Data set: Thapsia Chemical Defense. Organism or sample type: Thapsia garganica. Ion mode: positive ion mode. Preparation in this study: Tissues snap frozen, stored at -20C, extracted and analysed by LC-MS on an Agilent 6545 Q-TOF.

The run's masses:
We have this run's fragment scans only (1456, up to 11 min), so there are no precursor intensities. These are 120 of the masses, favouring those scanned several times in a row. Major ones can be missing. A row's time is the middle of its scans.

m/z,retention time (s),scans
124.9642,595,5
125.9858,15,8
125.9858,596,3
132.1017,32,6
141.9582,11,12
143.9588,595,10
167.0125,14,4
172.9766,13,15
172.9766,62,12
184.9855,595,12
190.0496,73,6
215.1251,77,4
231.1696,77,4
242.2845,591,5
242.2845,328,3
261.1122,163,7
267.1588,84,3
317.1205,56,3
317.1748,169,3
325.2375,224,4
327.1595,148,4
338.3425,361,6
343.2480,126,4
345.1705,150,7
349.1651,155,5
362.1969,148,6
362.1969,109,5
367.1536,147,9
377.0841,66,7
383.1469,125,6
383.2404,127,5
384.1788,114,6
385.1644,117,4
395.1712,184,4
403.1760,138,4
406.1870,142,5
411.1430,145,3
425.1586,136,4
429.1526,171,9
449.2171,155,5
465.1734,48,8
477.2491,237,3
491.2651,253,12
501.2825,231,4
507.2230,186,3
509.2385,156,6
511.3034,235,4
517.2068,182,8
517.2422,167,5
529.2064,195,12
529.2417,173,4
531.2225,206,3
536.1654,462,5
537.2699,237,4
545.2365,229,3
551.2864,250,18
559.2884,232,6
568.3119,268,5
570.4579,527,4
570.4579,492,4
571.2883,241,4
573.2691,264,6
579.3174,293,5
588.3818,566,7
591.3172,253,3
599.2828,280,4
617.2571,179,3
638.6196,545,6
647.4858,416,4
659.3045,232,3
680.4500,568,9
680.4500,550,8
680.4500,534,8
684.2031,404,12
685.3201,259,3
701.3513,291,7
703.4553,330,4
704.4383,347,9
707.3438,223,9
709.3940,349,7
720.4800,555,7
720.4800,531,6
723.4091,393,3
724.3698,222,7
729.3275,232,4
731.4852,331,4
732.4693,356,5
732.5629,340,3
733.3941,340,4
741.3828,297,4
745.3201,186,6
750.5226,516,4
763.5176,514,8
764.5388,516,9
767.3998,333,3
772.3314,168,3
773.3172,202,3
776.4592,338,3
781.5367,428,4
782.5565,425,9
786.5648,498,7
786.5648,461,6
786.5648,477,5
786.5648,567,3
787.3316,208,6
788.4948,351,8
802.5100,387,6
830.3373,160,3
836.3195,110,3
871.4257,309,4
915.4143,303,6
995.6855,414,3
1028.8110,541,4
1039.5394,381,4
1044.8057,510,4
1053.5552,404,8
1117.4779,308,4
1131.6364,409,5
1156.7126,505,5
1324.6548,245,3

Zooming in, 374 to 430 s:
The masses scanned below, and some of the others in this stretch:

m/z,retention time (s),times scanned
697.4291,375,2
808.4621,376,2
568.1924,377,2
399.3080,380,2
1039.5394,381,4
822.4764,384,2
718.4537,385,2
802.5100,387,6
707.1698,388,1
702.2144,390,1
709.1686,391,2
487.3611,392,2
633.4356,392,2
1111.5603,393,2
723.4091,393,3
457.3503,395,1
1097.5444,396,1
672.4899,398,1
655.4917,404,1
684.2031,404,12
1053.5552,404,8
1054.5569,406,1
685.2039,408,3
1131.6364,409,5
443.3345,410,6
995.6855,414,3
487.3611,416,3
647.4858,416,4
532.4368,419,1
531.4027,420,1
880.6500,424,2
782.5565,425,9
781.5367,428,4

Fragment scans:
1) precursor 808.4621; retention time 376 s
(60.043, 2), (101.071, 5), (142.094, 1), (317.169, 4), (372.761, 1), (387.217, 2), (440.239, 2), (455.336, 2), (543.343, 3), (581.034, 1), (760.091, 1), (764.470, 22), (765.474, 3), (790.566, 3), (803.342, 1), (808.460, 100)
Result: Precursor loses CO2 to 764.470. By mass alone: 101.071 C4H9N2O+, 60.043 C2H6NO+.

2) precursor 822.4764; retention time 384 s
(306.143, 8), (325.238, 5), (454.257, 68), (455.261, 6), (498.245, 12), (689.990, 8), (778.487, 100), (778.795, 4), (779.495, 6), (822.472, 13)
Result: Tentative composition C45H69NNaO11+. This scan alone may not settle the call.
Peaks:
- 325.238 C19H33O4+
- 778.487 C44H69NNaO9+ (loss of CO2)
- 822.472 C45H69NNaO11+ (precursor)

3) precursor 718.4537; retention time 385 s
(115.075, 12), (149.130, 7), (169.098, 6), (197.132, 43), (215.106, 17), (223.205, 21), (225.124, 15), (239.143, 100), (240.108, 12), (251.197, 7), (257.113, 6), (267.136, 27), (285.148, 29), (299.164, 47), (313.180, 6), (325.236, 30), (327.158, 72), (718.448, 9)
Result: Tentative composition C40H64NO10+. This ion alone may not settle the call.
Peaks:
- 115.075 C6H11O2+
- 197.132 C15H17+
- 215.106 C14H15O2+
- 223.205 C15H27O+
- 239.143 C17H19O+
- 240.108 C8H18NO7+
- 267.136 C18H19O2+
- 285.148 C18H21O3+
- 299.164 C19H23O3+
- 313.180 C20H25O3+
- 325.236 C19H33O4+
- 327.158 C20H23O4+
- 718.448 C40H64NO10+ (precursor)

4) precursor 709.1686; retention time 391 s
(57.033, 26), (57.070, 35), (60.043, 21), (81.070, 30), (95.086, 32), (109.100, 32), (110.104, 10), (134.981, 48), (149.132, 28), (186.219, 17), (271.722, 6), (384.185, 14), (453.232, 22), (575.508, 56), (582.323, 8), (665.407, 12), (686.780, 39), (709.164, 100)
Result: By mass alone: 149.132 C11H17+, 95.086 C7H11+, 81.070 C6H9+, 57.070 C4H9+, 57.033 C3H5O+.

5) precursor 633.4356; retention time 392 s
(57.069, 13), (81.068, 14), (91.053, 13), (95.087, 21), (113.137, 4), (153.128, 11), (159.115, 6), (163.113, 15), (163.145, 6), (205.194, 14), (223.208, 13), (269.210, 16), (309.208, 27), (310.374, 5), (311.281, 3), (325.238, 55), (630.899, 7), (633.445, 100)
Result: By mass alone: 153.128 C10H17O+, 57.069 C4H9+.

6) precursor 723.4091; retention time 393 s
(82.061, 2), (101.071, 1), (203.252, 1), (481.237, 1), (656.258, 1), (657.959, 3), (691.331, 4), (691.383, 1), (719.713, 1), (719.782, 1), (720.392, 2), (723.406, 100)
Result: Tentative composition C40H60NaO10+. This scan alone may not settle the call.

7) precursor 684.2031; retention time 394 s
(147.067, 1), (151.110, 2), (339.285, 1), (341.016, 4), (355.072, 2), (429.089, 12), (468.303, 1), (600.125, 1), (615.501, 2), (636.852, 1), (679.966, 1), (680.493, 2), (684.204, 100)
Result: Reads as siloxane background ion. This scan alone may not settle the call.

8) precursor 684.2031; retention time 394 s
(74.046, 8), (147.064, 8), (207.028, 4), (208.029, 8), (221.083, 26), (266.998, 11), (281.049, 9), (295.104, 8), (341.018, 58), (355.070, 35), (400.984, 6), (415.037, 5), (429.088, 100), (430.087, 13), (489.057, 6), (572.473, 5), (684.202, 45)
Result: Reads as siloxane background ion.

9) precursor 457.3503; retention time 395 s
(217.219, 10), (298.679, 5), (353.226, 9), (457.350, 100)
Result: Tentative composition C24H50NaO6+. This scan alone may not settle the call.

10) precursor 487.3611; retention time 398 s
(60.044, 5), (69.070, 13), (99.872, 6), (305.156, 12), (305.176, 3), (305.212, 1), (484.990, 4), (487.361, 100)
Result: Tentative composition C25H52NaO7+. This scan alone may not settle the call.
Possible structures for C25H52O7 [M+Na]+ (probability):
- CCCCCCCCCCCCCOCCOCCOCCOCCOCCOCCO, p=0.27
- none of these, p=0.73
Peaks:
- 69.070 C5H9+
- 305.156 C12H26NaO7+
- 487.361 C25H52NaO7+ (precursor)

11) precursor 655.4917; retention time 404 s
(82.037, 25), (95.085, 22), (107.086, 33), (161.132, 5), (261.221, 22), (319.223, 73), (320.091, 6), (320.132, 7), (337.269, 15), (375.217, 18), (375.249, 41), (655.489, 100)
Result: By mass alone: 161.132 C12H17+, 107.086 C8H11+, 95.085 C7H11+.

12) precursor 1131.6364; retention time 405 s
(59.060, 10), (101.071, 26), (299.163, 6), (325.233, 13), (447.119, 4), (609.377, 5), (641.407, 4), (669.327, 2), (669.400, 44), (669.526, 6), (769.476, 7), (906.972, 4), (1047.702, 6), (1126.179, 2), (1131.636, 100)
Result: By mass alone: 101.071 C4H9N2O+, 59.060 C2H7N2+.

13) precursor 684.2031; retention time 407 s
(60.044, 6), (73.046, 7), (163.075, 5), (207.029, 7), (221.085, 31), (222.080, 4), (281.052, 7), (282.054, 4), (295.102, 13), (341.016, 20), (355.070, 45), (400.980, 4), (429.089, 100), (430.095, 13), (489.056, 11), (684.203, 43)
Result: Reads as siloxane background ion.

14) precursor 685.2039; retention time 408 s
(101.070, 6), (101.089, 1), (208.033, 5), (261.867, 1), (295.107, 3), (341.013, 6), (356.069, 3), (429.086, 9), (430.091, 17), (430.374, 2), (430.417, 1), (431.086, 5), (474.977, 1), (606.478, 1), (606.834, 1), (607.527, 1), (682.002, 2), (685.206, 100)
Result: Reads as siloxane background ion. This scan alone may not settle the call.

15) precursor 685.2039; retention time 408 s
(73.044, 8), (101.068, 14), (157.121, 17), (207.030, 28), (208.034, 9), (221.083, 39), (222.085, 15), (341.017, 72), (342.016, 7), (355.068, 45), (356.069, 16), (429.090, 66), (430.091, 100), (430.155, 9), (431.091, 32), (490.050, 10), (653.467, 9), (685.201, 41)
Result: Reads as siloxane background ion.

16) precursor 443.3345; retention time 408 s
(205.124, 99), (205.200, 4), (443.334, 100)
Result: Tentative composition C23H48NaO6+. This scan alone may not settle the call.

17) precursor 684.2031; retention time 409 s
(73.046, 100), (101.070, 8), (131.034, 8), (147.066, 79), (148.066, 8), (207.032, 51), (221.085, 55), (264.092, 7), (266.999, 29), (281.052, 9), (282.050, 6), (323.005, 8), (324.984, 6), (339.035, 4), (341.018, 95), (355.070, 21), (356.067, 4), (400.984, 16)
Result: Reads as siloxane background ion.

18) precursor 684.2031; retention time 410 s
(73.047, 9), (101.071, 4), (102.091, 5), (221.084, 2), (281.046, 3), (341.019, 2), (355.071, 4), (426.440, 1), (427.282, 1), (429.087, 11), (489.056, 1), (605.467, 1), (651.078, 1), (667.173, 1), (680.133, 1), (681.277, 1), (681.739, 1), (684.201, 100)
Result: Reads as siloxane background ion. This scan alone may not settle the call.

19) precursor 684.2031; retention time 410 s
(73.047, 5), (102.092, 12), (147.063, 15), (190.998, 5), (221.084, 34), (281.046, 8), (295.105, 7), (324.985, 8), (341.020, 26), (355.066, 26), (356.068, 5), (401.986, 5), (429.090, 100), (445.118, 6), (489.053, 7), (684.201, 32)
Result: Reads as siloxane background ion.

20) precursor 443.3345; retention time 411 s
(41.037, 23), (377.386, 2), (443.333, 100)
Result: Tentative composition C23H48NaO6+. This scan alone may not settle the call.

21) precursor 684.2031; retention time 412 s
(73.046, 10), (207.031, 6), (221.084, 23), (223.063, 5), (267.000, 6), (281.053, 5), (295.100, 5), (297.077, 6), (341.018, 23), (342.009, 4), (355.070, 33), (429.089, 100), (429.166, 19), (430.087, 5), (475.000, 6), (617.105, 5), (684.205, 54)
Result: Reads as siloxane background ion.

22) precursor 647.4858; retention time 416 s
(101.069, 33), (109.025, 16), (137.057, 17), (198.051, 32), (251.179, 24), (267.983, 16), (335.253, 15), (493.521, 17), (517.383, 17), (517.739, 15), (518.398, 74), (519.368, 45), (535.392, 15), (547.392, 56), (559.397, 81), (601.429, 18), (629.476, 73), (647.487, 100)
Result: Tentative composition C37H68NaO7+. This ion alone may not settle the call.
Peaks:
- 109.025 C4H6NaO2+
- 137.057 C6H10NaO2+
- 198.051 C9H10O5+•
- 251.179 C19H23+
- 335.253 C19H36NaO3+
- 517.383 C30H54NaO5+
- 535.392 C30H56NaO6+
- 547.392 C31H56NaO6+
- 559.397 C32H56NaO6+ (loss of C5H12O)
- 629.476 C37H66NaO6+ (loss of H2O)
- 647.487 C37H68NaO7+ (precursor)

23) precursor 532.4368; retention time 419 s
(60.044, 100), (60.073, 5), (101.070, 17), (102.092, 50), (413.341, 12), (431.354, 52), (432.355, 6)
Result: Ranked ion formulas (unconfirmed): C33H58NO4+ 0.66. Under C33H58NO4+: peaks explained: 413.341 C28H45O2+, 102.092 C5H12NO+, 60.044 C2H6NO+.

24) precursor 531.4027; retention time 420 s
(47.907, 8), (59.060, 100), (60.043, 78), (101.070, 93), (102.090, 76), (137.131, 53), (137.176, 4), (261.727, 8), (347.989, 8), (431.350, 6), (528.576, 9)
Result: By mass alone: 101.070 C4H9N2O+, 60.043 C2H6NO+, 59.060 C2H7N2+.

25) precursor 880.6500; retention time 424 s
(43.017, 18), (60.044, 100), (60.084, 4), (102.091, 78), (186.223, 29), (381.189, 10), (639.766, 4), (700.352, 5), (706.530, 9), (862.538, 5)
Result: By mass alone: 60.044 C2H6NO+, 43.017 C2H3O+.

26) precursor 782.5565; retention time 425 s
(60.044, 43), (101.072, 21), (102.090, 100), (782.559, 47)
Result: By mass alone: 101.072 C4H9N2O+, 60.044 C2H6NO+.

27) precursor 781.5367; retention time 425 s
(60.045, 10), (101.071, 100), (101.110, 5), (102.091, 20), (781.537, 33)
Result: By mass alone: 101.071 C4H9N2O+, 60.045 C2H6NO+.

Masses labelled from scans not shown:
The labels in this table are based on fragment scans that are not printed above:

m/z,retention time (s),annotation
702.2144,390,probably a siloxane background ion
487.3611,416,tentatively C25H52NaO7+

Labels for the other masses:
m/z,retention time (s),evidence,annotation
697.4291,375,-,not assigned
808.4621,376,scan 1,not assigned
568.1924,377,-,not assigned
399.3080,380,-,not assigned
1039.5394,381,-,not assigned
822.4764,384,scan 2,tentatively C45H69NNaO11+
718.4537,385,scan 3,tentatively C40H64NO10+
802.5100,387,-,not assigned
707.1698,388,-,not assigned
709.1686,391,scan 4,not assigned
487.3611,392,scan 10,tentatively C25H52NaO7+
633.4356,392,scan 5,not assigned
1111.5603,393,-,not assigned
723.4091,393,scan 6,tentatively C40H60NaO10+
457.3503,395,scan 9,tentatively C24H50NaO6+
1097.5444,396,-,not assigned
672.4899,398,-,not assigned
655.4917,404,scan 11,not assigned
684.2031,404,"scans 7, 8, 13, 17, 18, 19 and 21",probably a siloxane background ion
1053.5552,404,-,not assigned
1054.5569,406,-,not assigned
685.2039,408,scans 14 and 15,probably a siloxane background ion
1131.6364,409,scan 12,not assigned
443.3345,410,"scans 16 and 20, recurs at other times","tentatively C23H48NaO6+ (perhaps background, or a peak's tail)"
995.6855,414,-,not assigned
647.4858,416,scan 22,tentatively C37H68NaO7+
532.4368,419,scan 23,not assigned
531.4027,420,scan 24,not assigned
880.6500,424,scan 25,not assigned
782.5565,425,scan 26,not assigned
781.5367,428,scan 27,not assigned